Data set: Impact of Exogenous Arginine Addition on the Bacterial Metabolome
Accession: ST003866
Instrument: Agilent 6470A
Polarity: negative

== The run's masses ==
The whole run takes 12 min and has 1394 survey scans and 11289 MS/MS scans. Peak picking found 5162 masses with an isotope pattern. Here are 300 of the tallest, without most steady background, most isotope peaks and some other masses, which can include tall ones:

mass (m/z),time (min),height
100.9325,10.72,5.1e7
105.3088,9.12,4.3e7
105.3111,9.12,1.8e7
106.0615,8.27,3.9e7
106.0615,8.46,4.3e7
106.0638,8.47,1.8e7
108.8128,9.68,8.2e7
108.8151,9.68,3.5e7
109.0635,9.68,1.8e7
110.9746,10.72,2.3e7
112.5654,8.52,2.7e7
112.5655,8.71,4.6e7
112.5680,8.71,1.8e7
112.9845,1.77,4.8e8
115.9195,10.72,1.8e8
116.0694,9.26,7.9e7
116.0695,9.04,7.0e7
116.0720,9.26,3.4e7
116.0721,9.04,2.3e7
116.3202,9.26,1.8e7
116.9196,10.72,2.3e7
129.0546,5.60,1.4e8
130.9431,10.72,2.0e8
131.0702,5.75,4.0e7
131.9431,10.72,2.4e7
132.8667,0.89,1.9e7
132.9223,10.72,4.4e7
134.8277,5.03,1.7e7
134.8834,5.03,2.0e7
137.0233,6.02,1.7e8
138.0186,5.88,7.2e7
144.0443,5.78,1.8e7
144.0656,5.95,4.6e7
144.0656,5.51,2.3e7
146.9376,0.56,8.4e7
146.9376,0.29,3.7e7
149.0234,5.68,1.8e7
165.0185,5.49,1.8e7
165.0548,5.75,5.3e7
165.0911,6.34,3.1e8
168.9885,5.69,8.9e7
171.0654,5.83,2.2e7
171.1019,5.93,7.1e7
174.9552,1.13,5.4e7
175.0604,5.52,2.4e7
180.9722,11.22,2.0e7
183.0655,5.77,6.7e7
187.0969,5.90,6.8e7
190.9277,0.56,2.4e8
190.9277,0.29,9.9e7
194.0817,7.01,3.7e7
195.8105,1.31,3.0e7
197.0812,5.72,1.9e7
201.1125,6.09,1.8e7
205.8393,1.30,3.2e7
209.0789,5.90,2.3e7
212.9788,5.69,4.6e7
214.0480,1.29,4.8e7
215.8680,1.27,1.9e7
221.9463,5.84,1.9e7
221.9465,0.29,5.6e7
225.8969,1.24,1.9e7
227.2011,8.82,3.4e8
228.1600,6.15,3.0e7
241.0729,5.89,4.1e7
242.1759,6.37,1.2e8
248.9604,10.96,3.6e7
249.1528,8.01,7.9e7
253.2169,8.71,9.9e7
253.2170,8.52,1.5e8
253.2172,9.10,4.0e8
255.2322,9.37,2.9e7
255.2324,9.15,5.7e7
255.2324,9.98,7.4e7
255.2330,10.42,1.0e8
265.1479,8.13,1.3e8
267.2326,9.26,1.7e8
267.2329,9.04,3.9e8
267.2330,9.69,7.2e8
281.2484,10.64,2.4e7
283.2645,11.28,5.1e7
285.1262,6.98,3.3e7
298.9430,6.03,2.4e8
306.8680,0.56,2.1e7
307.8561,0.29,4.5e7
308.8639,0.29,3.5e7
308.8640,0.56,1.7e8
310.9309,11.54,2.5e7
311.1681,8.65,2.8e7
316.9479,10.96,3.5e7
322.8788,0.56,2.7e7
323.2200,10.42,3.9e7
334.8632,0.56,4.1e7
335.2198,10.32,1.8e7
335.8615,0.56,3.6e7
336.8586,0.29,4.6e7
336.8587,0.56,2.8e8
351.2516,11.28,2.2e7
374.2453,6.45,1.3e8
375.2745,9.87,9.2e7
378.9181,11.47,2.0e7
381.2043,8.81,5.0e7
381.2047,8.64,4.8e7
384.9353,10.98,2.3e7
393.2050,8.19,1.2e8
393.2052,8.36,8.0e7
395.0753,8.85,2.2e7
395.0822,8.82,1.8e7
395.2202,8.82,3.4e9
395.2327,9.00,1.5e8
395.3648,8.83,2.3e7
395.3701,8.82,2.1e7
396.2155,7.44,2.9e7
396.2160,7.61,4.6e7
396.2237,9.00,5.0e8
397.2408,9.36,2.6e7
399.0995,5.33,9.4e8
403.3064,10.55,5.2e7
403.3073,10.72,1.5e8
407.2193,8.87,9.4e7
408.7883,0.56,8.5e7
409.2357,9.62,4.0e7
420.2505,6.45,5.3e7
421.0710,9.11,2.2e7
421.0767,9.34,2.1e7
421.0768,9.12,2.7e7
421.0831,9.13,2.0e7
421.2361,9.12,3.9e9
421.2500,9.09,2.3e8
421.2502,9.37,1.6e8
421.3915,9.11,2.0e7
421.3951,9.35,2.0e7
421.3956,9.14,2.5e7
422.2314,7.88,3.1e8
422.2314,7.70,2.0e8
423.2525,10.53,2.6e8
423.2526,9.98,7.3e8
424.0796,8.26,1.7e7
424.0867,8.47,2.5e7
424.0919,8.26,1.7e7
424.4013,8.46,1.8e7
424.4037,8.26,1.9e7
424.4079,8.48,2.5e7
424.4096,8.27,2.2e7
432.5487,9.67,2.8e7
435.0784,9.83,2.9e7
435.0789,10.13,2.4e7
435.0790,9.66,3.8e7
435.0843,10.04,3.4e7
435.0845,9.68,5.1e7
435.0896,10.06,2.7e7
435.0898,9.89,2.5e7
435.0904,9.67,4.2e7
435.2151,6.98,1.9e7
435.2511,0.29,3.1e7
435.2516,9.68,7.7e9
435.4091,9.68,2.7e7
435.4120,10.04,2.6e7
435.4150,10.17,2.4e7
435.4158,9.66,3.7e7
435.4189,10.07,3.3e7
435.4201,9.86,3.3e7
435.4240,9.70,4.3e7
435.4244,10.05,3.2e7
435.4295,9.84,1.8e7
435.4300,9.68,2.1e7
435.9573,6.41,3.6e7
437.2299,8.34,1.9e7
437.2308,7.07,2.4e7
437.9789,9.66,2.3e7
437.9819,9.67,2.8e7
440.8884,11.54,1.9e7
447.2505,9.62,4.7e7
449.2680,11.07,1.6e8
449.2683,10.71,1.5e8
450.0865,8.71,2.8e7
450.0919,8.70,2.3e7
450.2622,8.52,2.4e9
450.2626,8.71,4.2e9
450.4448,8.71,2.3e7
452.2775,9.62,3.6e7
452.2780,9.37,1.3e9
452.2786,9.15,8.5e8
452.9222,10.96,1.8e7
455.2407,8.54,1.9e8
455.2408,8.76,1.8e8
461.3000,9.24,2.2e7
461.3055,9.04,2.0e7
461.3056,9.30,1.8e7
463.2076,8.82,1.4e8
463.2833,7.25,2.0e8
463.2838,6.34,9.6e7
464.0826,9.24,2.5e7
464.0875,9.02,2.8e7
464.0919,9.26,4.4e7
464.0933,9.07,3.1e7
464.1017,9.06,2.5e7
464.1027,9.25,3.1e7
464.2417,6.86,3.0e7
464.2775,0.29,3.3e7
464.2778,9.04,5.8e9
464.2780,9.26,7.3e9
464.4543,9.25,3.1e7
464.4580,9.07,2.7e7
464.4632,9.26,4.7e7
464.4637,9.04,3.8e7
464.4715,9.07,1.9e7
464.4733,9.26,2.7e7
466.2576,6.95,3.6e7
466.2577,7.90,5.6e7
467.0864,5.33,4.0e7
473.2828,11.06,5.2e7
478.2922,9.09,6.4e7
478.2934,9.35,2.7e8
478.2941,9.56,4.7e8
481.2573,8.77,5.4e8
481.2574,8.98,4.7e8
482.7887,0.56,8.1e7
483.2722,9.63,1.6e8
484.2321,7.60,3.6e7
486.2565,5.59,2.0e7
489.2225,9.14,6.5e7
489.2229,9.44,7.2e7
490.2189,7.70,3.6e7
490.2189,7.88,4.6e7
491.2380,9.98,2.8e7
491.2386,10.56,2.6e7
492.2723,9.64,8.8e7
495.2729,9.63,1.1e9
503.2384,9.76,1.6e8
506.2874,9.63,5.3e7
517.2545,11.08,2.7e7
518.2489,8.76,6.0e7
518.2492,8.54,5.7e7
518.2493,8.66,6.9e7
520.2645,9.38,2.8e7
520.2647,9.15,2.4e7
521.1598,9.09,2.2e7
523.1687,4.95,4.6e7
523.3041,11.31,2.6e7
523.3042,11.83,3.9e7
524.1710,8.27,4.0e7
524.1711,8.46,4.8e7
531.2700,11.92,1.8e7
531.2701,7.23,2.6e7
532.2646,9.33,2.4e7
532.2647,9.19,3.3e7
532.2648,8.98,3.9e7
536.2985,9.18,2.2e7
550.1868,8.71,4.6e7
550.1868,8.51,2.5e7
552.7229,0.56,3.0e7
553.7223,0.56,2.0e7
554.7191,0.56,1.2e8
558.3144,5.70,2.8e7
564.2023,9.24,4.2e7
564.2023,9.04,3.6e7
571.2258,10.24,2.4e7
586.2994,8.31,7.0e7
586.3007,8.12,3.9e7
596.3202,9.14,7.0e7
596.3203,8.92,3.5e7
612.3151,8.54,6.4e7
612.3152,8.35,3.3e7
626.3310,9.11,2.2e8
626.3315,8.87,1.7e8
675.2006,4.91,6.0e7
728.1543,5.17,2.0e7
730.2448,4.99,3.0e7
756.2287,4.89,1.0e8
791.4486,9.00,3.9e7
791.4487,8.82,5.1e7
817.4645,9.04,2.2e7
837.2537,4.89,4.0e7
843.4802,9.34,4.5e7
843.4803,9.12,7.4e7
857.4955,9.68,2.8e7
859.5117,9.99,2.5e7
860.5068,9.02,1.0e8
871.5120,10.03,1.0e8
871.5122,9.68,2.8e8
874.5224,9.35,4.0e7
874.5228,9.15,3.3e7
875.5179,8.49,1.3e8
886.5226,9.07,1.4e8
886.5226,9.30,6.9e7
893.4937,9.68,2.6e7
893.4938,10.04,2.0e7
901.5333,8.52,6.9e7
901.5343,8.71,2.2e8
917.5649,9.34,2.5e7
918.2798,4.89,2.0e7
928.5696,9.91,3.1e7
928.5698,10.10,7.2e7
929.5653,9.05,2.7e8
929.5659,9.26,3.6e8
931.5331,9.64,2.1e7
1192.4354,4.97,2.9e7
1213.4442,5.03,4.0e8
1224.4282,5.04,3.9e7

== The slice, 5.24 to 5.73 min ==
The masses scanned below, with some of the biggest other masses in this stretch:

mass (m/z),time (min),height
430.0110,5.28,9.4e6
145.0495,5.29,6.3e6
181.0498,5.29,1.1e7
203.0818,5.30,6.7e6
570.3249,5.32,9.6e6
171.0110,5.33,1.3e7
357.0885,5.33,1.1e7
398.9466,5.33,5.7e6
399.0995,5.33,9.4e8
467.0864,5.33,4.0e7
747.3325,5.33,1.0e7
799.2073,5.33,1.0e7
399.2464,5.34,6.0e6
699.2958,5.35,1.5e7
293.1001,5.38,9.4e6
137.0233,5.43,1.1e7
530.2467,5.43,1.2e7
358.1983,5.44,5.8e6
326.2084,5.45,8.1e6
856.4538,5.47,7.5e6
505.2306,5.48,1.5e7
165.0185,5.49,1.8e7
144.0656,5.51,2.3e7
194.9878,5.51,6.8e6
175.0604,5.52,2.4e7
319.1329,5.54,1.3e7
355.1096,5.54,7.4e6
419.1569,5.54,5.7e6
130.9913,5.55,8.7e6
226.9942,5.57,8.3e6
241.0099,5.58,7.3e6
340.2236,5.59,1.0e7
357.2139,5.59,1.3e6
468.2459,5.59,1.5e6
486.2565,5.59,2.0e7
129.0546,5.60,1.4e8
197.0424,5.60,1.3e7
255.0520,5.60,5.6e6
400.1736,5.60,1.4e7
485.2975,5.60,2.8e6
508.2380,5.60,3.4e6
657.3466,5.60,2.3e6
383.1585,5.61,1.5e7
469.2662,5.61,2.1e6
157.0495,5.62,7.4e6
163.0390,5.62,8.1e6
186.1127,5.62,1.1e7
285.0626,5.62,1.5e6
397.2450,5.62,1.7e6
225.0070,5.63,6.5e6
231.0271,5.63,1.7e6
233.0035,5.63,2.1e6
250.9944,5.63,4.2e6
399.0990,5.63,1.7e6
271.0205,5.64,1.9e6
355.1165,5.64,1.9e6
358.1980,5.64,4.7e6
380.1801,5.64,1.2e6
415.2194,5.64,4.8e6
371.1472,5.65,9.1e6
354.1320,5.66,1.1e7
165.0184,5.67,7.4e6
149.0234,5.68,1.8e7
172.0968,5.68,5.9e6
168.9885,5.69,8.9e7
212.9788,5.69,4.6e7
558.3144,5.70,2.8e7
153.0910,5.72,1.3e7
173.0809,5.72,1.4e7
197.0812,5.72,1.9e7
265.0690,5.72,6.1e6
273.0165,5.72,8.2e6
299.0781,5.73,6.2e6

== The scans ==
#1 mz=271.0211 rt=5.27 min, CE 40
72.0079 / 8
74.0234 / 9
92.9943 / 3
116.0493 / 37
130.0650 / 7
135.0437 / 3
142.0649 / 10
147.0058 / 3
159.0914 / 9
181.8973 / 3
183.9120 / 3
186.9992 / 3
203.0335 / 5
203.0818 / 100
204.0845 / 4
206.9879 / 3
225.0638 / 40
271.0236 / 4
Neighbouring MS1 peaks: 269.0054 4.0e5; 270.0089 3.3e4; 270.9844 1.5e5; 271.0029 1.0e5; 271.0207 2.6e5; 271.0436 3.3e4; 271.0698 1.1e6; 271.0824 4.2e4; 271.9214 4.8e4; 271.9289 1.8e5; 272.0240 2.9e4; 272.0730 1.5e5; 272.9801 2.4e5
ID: No formula scored well. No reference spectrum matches. The spectrum may be mixed.

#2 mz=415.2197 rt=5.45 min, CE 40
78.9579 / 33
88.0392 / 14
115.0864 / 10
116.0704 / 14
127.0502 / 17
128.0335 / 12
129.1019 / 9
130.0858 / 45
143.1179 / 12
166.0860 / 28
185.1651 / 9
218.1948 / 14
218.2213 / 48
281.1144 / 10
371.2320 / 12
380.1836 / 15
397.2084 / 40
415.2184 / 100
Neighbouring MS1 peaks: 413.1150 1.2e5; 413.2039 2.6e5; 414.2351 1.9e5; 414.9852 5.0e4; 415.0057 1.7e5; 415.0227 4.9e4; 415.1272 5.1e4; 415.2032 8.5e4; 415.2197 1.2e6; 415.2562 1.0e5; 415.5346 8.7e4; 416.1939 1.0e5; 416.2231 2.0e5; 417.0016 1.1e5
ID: Ion formula C18H31N4O7-; adduct and structure open. Likely class: Polypeptides. This scan alone may not settle the call.
Annotated peaks:
- m/z 88.0392 C3H6NO2-
- m/z 115.0864 C5H11N2O-
- m/z 116.0704 C5H10NO2-
- m/z 127.0502 C5H7N2O2-
- m/z 129.1019 C6H13N2O-
- m/z 130.0858 C6H12NO2-
- m/z 143.1179 C7H15N2O-
- m/z 166.0860 C9H12NO2-
- m/z 185.1651 C10H21N2O-
- m/z 281.1144 C13H17N2O5-
- m/z 397.2084 C18H29N4O6- loss of H2O
- m/z 415.2184 C18H31N4O7- (precursor)

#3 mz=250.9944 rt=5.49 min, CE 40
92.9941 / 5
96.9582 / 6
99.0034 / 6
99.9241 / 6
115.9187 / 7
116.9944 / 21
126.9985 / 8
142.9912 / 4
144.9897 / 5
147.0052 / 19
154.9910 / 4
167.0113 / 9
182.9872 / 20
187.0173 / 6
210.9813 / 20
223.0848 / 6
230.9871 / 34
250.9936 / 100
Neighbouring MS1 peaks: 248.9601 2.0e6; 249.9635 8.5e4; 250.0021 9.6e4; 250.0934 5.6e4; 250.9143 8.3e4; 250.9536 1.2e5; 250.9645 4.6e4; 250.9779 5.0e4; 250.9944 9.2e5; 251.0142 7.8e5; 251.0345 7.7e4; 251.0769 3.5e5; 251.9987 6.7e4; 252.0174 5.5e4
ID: Tentative composition C7H2F7O2-. The spectrum may be mixed.
Annotated peaks:
- m/z 116.9944 C5F3-
- m/z 142.9912 C4F5-
- m/z 154.9910 C5F5- loss of C2H2F2O2
- m/z 230.9871 C7HF6O2- loss of HF
- m/z 250.9936 C7H2F7O2- (precursor)

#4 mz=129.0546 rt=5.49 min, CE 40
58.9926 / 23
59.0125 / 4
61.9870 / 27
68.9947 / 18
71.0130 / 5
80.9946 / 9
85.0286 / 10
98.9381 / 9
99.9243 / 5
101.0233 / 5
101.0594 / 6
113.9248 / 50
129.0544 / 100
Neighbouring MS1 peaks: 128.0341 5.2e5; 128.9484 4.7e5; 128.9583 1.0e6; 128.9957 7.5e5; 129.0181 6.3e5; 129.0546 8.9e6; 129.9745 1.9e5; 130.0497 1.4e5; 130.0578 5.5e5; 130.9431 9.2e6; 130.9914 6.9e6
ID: Tentative composition C6H9O3-. Another ion of the same compound would help confirm this.

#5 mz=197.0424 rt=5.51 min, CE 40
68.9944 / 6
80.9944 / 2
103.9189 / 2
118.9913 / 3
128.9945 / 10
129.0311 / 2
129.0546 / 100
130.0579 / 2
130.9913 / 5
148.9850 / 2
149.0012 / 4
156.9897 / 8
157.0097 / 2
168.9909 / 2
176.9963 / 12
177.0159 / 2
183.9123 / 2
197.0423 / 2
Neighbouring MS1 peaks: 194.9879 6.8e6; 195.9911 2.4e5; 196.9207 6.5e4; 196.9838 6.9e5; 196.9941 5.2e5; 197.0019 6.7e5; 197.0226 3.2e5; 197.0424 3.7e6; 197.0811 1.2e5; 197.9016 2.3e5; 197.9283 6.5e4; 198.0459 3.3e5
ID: Ion formula C7H10NaO5-; adduct and structure open. Another ion of the same compound would help confirm this.
Annotated peaks:
- m/z 68.9944 CH2NaO2-
- m/z 129.0546 C6H9O3- loss of CHNaO2
- m/z 197.0423 C7H10NaO5- (precursor)

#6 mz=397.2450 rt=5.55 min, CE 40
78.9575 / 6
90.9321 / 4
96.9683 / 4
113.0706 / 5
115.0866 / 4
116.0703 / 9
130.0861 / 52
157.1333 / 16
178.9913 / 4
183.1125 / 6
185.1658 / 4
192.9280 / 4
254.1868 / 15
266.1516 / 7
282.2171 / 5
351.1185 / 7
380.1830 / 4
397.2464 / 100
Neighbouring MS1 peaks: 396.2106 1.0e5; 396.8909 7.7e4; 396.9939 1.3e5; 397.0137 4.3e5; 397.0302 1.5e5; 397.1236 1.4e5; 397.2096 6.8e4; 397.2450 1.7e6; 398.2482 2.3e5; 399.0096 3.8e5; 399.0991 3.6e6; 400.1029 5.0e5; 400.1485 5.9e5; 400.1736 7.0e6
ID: C19H33N4O5-; most likely C19H34N4O5 as [M-H]-. No structure assigned. Likely class: Polypeptides.
Annotated peaks:
- m/z 113.0706 C5H9N2O-
- m/z 115.0866 C5H11N2O-
- m/z 116.0703 C5H10NO2-
- m/z 130.0861 C6H12NO2-
- m/z 157.1333 C8H17N2O-
- m/z 183.1125 C9H15N2O2-
- m/z 185.1658 C10H21N2O-
- m/z 254.1868 C13H24N3O2-
- m/z 282.2171 C15H28N3O2-
- m/z 397.2464 C19H33N4O5- (precursor)

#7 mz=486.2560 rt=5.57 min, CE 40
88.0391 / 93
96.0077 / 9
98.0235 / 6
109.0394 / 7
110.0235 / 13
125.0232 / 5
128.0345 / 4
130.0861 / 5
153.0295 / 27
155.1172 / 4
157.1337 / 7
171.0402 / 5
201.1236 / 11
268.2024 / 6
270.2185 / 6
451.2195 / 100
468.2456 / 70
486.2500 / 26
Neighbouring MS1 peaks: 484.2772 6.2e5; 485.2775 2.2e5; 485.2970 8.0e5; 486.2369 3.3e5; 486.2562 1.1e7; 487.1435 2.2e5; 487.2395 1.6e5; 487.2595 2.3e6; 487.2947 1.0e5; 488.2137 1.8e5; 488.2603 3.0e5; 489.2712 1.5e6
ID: C21H36N5O8-; most likely C21H37N5O8 as [M-H]-. No structure assigned.
Annotated peaks:
- m/z 88.0391 C3H6NO2-
- m/z 96.0077 C4H2NO2-
- m/z 98.0235 C4H4NO2-
- m/z 109.0394 C5H5N2O-
- m/z 110.0235 C5H4NO2-
- m/z 125.0232 C6H5O3-
- m/z 128.0345 C5H6NO3-
- m/z 130.0861 C6H12NO2-
- m/z 153.0295 C6H5N2O3-
- m/z 155.1172 C8H15N2O-
- m/z 157.1337 C8H17N2O-
- m/z 171.0402 C6H7N2O4-
- m/z 201.1236 C9H17N2O3-
- m/z 268.2024 C14H26N3O2-
- m/z 451.2195 C21H31N4O7- loss of H2O + NH3
- m/z 468.2456 C21H34N5O7- loss of H2O
- m/z 486.2500 C21H36N5O8- (precursor)

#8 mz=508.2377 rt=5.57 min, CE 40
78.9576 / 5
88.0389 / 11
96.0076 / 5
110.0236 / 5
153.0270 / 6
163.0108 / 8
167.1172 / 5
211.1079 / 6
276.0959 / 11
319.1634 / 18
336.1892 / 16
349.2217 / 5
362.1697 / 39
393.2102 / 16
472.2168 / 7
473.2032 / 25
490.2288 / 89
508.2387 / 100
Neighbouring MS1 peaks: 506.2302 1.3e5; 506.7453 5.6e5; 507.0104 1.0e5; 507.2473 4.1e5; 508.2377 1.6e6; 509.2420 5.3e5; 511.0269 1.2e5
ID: Elutes with scan 7, and the two masses fit one molecule, C21H37N5O8, as [M-H]- there and [M+Na-2H]- here. That would make the ion C21H35N5NaO8-.
Annotated peaks:
- m/z 110.0236 C5H4NO2-
- m/z 153.0270 C4H6N2NaO3-
- m/z 167.1172 C9H15N2O-
- m/z 490.2288 C21H33N5NaO7- loss of H2O
- m/z 508.2387 C21H35N5NaO8- (precursor)

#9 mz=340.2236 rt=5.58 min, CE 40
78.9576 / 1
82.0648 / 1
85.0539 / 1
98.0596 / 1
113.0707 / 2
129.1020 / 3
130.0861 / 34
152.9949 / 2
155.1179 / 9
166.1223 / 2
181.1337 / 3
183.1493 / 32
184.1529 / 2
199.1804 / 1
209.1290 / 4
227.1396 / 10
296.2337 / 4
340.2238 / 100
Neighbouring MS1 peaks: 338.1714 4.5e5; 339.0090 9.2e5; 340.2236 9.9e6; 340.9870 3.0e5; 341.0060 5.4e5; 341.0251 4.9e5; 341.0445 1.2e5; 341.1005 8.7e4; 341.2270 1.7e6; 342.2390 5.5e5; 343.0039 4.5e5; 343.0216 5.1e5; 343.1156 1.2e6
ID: Neutral formula C17H31N3O4 ([M-H]-); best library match diprotin A, SMILES CCC(C)C(N)C(=O)N1CCCC1C(=O)NC(C(=O)O)C(C)CC. Regioisomers cannot be ruled out by MS2. (Organic acids and derivatives > Carboxylic acids and derivatives).
Annotated peaks:
- m/z 129.1020 C6H13N2O-
- m/z 130.0861 C6H12NO2-
- m/z 155.1179 C8H15N2O-
- m/z 183.1493 C10H19N2O-
- m/z 209.1290 C11H17N2O2-
- m/z 227.1396 C11H19N2O3-
- m/z 296.2337 C16H30N3O2- loss of CO2
- m/z 340.2238 C17H30N3O4- (precursor)

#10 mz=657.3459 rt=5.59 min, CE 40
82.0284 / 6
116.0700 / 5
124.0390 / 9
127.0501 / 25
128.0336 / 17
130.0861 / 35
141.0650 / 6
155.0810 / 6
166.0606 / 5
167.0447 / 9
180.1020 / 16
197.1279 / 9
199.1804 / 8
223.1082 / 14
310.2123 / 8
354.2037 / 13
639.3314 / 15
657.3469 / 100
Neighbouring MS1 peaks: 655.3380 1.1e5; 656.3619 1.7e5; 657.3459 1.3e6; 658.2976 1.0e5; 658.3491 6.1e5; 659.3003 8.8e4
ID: Mass differences fit H2O to 639.3314. No formula scored well. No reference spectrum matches.

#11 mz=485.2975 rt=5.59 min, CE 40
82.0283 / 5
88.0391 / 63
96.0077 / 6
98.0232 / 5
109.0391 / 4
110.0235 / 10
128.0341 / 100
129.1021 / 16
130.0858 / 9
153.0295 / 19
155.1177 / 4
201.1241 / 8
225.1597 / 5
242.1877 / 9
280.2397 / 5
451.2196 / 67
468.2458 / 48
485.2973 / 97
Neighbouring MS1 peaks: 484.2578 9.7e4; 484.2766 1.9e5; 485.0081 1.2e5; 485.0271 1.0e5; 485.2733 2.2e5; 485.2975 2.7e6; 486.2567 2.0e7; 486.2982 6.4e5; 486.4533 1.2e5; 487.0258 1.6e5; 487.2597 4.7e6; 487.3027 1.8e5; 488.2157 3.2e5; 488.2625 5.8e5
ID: Tentative composition C23H41N4O7-. Another ion of the same compound would help confirm this.
Annotated peaks:
- m/z 88.0391 C3H6NO2-
- m/z 96.0077 C4H2NO2-
- m/z 110.0235 C5H4NO2-
- m/z 128.0341 C5H6NO3-
- m/z 129.1021 C6H13N2O-
- m/z 130.0858 C6H12NO2-
- m/z 153.0295 C6H5N2O3-
- m/z 155.1177 C8H15N2O-
- m/z 201.1241 C9H17N2O3-
- m/z 225.1597 C12H21N2O2-
- m/z 485.2973 C23H41N4O7- (precursor)

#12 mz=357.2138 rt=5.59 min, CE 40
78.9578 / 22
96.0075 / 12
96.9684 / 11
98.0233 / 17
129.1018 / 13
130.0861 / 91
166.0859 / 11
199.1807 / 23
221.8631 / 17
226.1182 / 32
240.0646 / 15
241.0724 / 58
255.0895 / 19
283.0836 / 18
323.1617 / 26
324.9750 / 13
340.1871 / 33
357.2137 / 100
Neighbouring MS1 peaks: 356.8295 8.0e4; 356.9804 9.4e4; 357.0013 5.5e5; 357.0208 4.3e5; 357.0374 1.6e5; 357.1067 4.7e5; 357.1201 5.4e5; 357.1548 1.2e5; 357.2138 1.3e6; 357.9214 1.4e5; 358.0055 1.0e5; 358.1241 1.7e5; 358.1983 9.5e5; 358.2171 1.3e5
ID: C16H29N4O5-; most likely C16H30N4O5 as [M-H]-. No structure assigned. Likely class: Polypeptides.
Annotated peaks:
- m/z 129.1018 C6H13N2O-
- m/z 130.0861 C6H12NO2-
- m/z 166.0859 C9H12NO2-
- m/z 199.1807 C11H23N2O-
- m/z 226.1182 C10H16N3O3-
- m/z 340.1871 C16H26N3O5- loss of NH3
- m/z 357.2137 C16H29N4O5- (precursor)

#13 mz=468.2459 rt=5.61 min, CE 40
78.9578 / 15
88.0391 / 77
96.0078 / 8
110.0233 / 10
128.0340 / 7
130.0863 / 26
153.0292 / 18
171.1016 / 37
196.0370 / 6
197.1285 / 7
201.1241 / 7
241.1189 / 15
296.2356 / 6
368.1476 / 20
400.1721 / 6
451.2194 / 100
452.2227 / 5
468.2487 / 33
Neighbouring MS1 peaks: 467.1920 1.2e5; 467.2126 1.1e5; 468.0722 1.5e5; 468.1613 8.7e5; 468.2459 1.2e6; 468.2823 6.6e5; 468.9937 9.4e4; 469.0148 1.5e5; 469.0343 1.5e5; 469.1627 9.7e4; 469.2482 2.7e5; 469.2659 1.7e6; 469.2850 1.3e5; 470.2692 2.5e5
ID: Comes out with scan 7, and the two masses fit one molecule, C21H37N5O8, as [M-H]- there and [M-H-H2O]- here. So this ion is probably C21H34N5O7-.
Annotated peaks:
- m/z 88.0391 C3H6NO2-
- m/z 96.0078 C4H2NO2-
- m/z 110.0233 C5H4NO2-
- m/z 128.0340 C5H6NO3-
- m/z 130.0863 C6H12NO2-
- m/z 153.0292 C6H5N2O3-
- m/z 171.1016 C9H15O3-
- m/z 197.1285 C10H17N2O2-
- m/z 201.1241 C9H17N2O3-
- m/z 241.1189 C11H17N2O4-
- m/z 368.1476 C19H20N4O4-•
- m/z 451.2194 C21H31N4O7- loss of NH3
- m/z 468.2487 C21H34N5O7- (precursor)

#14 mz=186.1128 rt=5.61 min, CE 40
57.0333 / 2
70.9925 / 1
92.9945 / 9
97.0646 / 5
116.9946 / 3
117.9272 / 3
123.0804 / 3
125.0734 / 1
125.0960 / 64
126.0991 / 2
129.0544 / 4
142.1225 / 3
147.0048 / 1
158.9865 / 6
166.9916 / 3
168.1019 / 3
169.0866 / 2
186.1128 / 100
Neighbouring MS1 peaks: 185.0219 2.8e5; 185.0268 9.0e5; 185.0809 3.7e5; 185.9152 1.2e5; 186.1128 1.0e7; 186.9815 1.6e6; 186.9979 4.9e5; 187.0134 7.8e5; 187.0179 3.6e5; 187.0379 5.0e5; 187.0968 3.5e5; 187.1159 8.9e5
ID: C9H16NO3-; most likely C9H17NO3 as [M-H]-. No structure assigned.
Annotated peaks:
- m/z 97.0646 C6H9O- loss of C3H7NO2
- m/z 123.0804 C8H11O- loss of CH5NO2
- m/z 125.0960 C8H13O- loss of CH3NO2
- m/z 129.0544 C6H9O3- loss of C3H7N
- m/z 142.1225 C8H16NO- loss of CO2
- m/z 168.1019 C9H14NO2- loss of H2O
- m/z 186.1128 C9H16NO3- (precursor)

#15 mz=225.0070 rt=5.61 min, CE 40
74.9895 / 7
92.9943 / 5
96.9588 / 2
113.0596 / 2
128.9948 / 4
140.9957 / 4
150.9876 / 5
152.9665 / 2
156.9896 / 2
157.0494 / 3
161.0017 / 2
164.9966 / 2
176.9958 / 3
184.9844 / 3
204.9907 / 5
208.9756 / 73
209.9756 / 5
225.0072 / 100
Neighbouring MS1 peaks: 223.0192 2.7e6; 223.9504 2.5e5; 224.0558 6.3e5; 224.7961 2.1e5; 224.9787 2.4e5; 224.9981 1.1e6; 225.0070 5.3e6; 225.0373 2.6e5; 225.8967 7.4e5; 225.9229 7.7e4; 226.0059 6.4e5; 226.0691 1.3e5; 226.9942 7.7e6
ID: Candidate ion formulas, none certain: C6H9O7S- 0.14. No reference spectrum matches.

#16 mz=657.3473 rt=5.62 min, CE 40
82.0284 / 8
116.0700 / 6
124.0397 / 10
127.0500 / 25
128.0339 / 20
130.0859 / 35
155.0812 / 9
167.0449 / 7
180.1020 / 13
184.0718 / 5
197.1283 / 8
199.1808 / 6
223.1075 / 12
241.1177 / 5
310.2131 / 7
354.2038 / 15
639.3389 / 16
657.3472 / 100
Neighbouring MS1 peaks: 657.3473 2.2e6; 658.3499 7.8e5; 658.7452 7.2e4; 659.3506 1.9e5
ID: No formula scored well. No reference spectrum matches.

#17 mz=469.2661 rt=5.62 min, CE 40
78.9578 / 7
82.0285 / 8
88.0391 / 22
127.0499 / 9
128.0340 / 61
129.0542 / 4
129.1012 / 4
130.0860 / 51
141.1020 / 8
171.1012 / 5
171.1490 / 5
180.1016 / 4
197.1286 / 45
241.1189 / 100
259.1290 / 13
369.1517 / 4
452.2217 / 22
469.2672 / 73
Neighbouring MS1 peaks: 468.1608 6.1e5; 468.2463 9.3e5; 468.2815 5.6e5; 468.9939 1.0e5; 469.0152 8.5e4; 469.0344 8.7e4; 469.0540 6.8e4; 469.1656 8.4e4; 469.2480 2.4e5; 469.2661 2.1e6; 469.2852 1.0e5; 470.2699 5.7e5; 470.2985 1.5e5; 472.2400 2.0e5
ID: C22H37N4O7-; most likely C22H38N4O7 as [M-H]-. No structure assigned.
Annotated peaks:
- m/z 82.0285 C4H4NO-
- m/z 88.0391 C3H6NO2-
- m/z 127.0499 C5H7N2O2-
- m/z 128.0340 C5H6NO3-
- m/z 129.0542 C6H9O3-
- m/z 130.0860 C6H12NO2-
- m/z 141.1020 C7H13N2O-
- m/z 171.1012 C9H15O3-
- m/z 171.1490 C9H19N2O-
- m/z 180.1016 C10H14NO2-
- m/z 197.1286 C10H17N2O2-
- m/z 241.1189 C11H17N2O4-
- m/z 259.1290 C11H19N2O5-
- m/z 469.2672 C22H37N4O7- (precursor)

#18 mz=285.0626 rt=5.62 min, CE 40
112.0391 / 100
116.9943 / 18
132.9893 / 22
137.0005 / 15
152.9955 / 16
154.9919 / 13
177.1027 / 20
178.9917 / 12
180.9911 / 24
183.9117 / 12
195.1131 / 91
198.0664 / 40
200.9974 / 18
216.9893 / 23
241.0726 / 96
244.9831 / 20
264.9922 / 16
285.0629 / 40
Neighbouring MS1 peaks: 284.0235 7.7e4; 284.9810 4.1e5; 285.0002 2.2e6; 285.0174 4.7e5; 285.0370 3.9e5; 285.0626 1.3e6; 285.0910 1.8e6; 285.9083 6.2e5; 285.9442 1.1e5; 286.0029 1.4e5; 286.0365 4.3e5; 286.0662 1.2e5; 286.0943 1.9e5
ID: Mass differences fit CO2 to 241.0726. No formula scored well. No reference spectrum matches. The spectrum may be mixed.

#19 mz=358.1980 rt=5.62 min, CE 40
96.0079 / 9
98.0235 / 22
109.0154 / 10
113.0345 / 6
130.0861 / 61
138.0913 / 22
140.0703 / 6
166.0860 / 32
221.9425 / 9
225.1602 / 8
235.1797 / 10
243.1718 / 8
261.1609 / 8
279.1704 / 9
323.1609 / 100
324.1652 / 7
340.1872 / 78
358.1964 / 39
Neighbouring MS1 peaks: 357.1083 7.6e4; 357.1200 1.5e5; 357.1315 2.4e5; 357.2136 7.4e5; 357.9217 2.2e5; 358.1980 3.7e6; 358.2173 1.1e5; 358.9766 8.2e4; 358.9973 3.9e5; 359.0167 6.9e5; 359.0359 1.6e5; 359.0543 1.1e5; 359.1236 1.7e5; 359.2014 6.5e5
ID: Tentatively Asp-Ile-Leu, CCC(C)C(NC(=O)C(N)CC(=O)O)C(=O)NC(CC(C)C)C(=O)O or a related isomer (C16H29N3O6, [M-H]-). Likely class: Polypeptides.
Chance of each structure for C16H29N3O6 [M-H]-:
- Asp-Ile-Leu, CCC(C)C(NC(=O)C(N)CC(=O)O)C(=O)NC(CC(C)C)C(=O)O 0.08
- Asp-Ile-Ile, CCC(C)C(NC(=O)C(NC(=O)C(N)CC(=O)O)C(C)CC)C(=O)O 0.06
- Asp-Leu-Ile, CCC(C)C(NC(=O)C(CC(C)C)NC(=O)C(N)CC(=O)O)C(=O)O 0.06
- not listed 0.80
Annotated peaks:
- m/z 96.0079 C4H2NO2-
- m/z 98.0235 C4H4NO2-
- m/z 113.0345 C4H5N2O2-
- m/z 130.0861 C6H12NO2-
- m/z 138.0913 C8H12NO-
- m/z 140.0703 C7H10NO2-
- m/z 166.0860 C9H12NO2-
- m/z 225.1602 C12H21N2O2-
- m/z 235.1797 C14H23N2O-
- m/z 261.1609 C15H21N2O2-
- m/z 279.1704 C15H23N2O3- loss of CH5NO3
- m/z 323.1609 C16H23N2O5- loss of H2O + NH3
- m/z 340.1872 C16H26N3O5- loss of H2O
- m/z 358.1964 C16H28N3O6- (precursor)

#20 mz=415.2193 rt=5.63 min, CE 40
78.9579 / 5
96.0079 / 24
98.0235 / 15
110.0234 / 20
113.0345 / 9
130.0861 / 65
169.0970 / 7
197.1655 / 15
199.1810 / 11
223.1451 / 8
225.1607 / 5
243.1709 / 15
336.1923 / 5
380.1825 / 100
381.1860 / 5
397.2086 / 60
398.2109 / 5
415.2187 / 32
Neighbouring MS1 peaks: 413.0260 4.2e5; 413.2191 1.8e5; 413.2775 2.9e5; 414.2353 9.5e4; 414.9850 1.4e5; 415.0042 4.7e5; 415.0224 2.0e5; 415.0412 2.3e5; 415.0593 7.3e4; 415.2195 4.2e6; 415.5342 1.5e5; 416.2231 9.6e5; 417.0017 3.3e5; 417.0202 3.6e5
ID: C18H31N4O7-; most likely C18H32N4O7 as [M-H]-. No structure assigned. Likely class: Polypeptides.
Annotated peaks:
- m/z 96.0079 C4H2NO2-
- m/z 98.0235 C4H4NO2-
- m/z 110.0234 C5H4NO2-
- m/z 113.0345 C4H5N2O2-
- m/z 130.0861 C6H12NO2-
- m/z 169.0970 C8H13N2O2-
- m/z 197.1655 C11H21N2O-
- m/z 199.1810 C11H23N2O-
- m/z 223.1451 C12H19N2O2-
- m/z 225.1607 C12H21N2O2-
- m/z 243.1709 C12H23N2O3-
- m/z 336.1923 C17H26N3O4- loss of CH5NO3
- m/z 380.1825 C18H26N3O6- loss of H2O + NH3
- m/z 397.2086 C18H29N4O6- loss of H2O
- m/z 415.2187 C18H31N4O7- (precursor)

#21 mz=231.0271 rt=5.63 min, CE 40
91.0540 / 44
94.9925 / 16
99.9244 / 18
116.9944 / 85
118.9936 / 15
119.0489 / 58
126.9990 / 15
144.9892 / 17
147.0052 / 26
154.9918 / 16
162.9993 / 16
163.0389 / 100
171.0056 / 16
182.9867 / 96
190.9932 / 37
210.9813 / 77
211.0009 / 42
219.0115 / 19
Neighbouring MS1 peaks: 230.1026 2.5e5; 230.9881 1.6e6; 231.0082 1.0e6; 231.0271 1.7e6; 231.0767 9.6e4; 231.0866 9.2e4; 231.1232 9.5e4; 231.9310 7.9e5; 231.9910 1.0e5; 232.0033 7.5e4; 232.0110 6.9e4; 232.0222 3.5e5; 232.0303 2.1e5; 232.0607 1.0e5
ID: Tentative composition C10H8NaO5-. Another ion of the same compound would help confirm this. The spectrum may be mixed.

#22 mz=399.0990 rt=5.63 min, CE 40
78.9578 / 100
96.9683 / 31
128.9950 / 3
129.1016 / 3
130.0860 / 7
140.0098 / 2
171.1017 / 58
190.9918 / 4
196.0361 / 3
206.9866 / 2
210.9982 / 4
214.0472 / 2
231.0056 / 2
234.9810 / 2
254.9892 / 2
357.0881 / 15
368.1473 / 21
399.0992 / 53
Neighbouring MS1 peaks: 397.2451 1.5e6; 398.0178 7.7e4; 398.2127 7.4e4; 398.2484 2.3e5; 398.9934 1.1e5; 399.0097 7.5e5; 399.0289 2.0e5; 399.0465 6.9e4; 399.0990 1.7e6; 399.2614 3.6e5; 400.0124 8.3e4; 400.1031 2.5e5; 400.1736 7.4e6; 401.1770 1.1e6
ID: C13H24N2O8PS-; most likely C13H25N2O8PS as [M-H]-. No structure assigned. Likely class: Carboxylic acids and derivatives. This scan alone may not settle the call.
Chance of each structure for C13H25N2O8PS [M-H]-:
- S-acetylphosphopantotheine, CC(=O)SCCNC(=O)CCNC(=O)C(O)C(C)(C)COP(=O)(O)O 0.41
- not listed 0.59
Annotated peaks:
- m/z 78.9578 O3P-
- m/z 96.9683 H2O4P-
- m/z 130.0860 C6H12NO2-
- m/z 171.1017 C9H15O3-
- m/z 357.0881 C11H22N2O7PS- loss of C2H2O
- m/z 399.0992 C13H24N2O8PS- (precursor)

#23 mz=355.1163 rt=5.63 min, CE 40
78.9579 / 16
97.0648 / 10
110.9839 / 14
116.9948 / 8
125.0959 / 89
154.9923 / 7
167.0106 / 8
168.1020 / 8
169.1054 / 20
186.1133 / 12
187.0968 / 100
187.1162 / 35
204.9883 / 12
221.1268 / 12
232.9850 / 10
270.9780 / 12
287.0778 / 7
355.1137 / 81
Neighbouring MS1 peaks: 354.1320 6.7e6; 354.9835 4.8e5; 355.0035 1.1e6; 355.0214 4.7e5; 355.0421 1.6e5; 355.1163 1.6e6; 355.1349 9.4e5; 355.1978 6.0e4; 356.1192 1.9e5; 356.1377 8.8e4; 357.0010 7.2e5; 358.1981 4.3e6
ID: C13H24O9P-; most likely C13H25O9P as [M-H]-. No structure assigned. Likely class: Glycerophospholipids.
Chance of each structure for C13H25O9P [M-H]-:
- COP(=O)(O)OCC(O)COC(=O)CCCCCCCC(=O)O (in silico) 0.07
- COP(=O)(O)OCC(CO)OC(=O)CCCCCCCC(=O)O (in silico) 0.03
- not listed 0.90
Annotated peaks:
- m/z 78.9579 O3P-
- m/z 97.0648 C6H9O-
- m/z 110.9839 CH4O4P-
- m/z 125.0959 C8H13O-
- m/z 167.0106 C4H8O5P-
- m/z 187.0968 C9H15O4-
- m/z 355.1137 C13H24O9P- (precursor)

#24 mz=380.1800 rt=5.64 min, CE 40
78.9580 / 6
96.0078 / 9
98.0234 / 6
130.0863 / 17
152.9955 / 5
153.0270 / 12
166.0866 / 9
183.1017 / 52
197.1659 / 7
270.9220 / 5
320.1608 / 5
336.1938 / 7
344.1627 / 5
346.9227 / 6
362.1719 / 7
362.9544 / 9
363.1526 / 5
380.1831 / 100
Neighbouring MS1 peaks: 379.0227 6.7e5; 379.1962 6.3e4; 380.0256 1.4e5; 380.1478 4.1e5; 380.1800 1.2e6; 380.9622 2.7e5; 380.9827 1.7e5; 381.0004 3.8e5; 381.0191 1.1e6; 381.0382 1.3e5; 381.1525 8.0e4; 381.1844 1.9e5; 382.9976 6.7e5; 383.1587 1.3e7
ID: Comes out with scan 19, and the two masses fit one molecule, C16H29N3O6, as [M-H]- there and [M+Na-2H]- here. Going by this scan only: Mass differences fit NH3 to 363.1526. Candidate ion formulas, none certain: C18H26N3O6- 0.44. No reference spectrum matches.

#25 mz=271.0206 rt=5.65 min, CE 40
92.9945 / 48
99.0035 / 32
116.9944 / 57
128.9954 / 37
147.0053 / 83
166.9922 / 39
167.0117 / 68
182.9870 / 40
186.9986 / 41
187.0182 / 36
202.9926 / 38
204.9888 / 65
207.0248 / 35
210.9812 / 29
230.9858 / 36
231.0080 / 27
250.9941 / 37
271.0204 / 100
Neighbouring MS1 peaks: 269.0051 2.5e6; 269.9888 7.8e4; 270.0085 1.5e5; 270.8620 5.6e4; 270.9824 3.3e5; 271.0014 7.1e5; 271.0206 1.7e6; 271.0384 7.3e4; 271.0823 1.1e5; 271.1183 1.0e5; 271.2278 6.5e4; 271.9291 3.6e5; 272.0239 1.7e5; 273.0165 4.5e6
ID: Ion formula C7H6F7O3-; adduct and structure open. Another ion of the same compound would help confirm this.
Annotated peaks:
- m/z 92.9945 C3F3-
- m/z 116.9944 C5F3-
- m/z 147.0053 C6H2F3O-
- m/z 187.0182 C6H4F5O- loss of CH2F2O2
- m/z 204.9888 C6F7-
- m/z 207.0248 C6H5F6O- loss of CHFO2
- m/z 210.9812 C4HF6O3- loss of C3H5F
- m/z 271.0204 C7H6F7O3- (precursor)

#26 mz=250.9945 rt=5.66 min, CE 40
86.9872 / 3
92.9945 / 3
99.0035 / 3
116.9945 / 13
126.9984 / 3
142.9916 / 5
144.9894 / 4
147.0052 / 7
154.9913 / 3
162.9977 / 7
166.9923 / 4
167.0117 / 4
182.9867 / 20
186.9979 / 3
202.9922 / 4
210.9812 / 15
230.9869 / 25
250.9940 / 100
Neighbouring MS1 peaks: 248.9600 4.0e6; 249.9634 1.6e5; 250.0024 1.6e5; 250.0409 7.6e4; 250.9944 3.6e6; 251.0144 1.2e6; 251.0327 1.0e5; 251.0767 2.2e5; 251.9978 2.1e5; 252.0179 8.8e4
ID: Tentative composition C7H2F7O2-.
Annotated peaks:
- m/z 92.9945 C3F3-
- m/z 116.9945 C5F3-
- m/z 142.9916 C4F5-
- m/z 154.9913 C5F5- loss of C2H2F2O2
- m/z 162.9977 C4HF6- loss of C3HFO2
- m/z 202.9922 C6HF6O- loss of CHFO
- m/z 230.9869 C7HF6O2- loss of HF
- m/z 250.9940 C7H2F7O2- (precursor)

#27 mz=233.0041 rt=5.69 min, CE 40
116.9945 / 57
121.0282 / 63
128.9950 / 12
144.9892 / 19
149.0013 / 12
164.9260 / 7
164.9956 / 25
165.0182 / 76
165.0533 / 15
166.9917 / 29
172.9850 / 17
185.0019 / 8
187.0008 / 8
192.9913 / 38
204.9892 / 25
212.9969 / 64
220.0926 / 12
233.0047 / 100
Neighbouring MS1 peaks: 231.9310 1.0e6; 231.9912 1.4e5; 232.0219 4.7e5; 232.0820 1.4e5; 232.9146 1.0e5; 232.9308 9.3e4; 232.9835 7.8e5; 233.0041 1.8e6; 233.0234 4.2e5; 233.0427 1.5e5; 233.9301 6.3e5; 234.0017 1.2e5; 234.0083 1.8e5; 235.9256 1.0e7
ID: Tentative composition C7H3F6O2-. Another ion of the same compound would help confirm this.

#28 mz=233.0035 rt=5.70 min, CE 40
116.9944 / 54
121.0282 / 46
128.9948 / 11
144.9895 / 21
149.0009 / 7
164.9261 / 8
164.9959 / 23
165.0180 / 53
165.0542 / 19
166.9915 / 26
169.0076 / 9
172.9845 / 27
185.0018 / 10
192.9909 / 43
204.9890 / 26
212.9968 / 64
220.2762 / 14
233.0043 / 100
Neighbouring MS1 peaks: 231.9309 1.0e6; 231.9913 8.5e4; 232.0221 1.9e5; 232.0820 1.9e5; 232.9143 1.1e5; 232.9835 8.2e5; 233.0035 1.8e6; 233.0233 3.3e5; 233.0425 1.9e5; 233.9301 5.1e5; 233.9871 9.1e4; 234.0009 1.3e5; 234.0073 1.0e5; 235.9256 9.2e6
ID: Tentative composition C7H3F6O2-. Another ion of the same compound would help confirm this.

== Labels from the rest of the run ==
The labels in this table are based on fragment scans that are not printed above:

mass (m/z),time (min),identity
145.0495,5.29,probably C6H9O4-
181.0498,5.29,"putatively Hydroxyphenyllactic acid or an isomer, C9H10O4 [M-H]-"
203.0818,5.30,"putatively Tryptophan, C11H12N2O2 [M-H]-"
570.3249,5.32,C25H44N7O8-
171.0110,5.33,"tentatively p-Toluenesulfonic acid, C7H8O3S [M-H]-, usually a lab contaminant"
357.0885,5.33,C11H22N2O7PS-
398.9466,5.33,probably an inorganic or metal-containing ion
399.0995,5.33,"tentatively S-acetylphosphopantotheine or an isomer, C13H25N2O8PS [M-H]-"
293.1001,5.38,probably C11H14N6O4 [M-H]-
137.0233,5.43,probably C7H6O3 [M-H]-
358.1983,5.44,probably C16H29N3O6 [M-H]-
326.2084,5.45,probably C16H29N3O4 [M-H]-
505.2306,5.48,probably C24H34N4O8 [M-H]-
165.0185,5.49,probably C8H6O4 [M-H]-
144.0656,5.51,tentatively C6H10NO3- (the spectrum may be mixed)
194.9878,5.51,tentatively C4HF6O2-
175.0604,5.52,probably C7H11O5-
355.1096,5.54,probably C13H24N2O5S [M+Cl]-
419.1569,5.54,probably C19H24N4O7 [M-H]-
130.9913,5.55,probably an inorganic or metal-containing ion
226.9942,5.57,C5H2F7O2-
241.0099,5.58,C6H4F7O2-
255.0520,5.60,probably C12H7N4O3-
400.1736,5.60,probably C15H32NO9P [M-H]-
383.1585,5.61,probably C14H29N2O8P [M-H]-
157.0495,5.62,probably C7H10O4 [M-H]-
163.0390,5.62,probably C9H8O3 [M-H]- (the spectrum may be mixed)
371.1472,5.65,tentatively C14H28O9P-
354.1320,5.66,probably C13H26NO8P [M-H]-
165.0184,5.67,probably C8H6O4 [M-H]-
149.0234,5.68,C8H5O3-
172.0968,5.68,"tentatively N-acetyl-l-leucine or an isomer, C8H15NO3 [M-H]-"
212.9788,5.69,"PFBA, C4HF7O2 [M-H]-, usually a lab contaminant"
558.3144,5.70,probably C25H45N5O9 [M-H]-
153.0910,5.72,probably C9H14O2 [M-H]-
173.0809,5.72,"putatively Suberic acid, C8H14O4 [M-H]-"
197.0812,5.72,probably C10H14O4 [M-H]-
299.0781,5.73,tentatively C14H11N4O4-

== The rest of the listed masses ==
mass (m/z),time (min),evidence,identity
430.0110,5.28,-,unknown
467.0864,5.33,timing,probably [M-H+HCOONa]- of the molecule that gives 399.0995 (tentatively S-acetylphosphopantotheine or an isomer)
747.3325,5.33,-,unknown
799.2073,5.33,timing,probably [2M-H]- of the molecule that gives 399.0995 (tentatively S-acetylphosphopantotheine or an isomer)
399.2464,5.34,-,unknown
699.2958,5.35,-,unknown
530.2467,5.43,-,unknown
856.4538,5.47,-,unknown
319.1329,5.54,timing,probably [M-H]- of the molecule that gives 355.1096 (C13H24N2O5S)
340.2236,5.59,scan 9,"putatively diprotin A or an isomer, C17H31N3O4 [M-H]-"
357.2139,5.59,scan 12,probably C16H30N4O5 [M-H]-
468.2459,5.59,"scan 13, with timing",probably [M-H-H2O]- of the molecule that gives 486.2565 (C21H37N5O8)
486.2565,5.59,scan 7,probably C21H37N5O8 [M-H]-
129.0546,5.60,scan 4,tentatively C6H9O3-
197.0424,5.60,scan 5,probably C7H10NaO5-
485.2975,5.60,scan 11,tentatively C23H41N4O7-
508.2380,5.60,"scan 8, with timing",probably [M+Na-2H]- of the molecule that gives 486.2565 (C21H37N5O8)
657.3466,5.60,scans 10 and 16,unknown
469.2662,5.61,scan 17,probably C22H38N4O7 [M-H]-
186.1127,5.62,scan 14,probably C9H17NO3 [M-H]-
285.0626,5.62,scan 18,unknown
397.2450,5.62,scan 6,probably C19H34N4O5 [M-H]-
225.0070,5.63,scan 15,unknown
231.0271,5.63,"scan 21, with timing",probably [M-H+HCOONa]- of the molecule that gives 163.0390 (C9H8O3)
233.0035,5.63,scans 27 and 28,tentatively C7H3F6O2-
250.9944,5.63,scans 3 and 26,tentatively C7H2F7O2- (the spectrum may be mixed)
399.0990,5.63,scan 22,probably C13H25N2O8PS [M-H]-
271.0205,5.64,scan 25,probably C7H6F7O3-
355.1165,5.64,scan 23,probably C13H25O9P [M-H]-
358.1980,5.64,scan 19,"tentatively Asp-Ile-Leu or an isomer, C16H29N3O6 [M-H]-"
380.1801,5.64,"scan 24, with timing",probably [M+Na-2H]- of the molecule that gives 358.1980 (tentatively Asp-Ile-Leu or an isomer)
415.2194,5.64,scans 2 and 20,probably C18H32N4O7 [M-H]-
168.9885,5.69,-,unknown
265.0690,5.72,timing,probably [M-H+HCOONa]- of the molecule that gives 197.0812 (C10H14O4)
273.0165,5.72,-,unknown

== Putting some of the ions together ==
- At 5.33 min, 3 masses probably come from one molecule, tentatively S-acetylphosphopantotheine or an isomer (C13H25N2O8PS): 399.0995 [M-H]-, 467.0864 [M-H+HCOONa]- and 799.2073 [2M-H]-.
- At 5.54 min, 2 masses probably come from one molecule, C13H24N2O5S: 355.1096 [M+Cl]- and 319.1329 [M-H]-.
- At 5.59 min, 3 masses probably come from one molecule, C21H37N5O8: 486.2565 [M-H]-, 508.2380 [M+Na-2H]- and 468.2459 [M-H-H2O]-.
- At 5.62 min, 2 masses probably come from one molecule, C9H8O3: 163.0390 [M-H]- and 231.0271 [M-H+HCOONa]-.
- At 5.64 min, 2 masses probably come from one molecule, tentatively Asp-Ile-Leu or an isomer (C16H29N3O6): 358.1980 [M-H]- and 380.1801 [M+Na-2H]-.
- At 5.72 min, 2 masses probably come from one molecule, C10H14O4: 197.0812 [M-H]- and 265.0690 [M-H+HCOONa]-.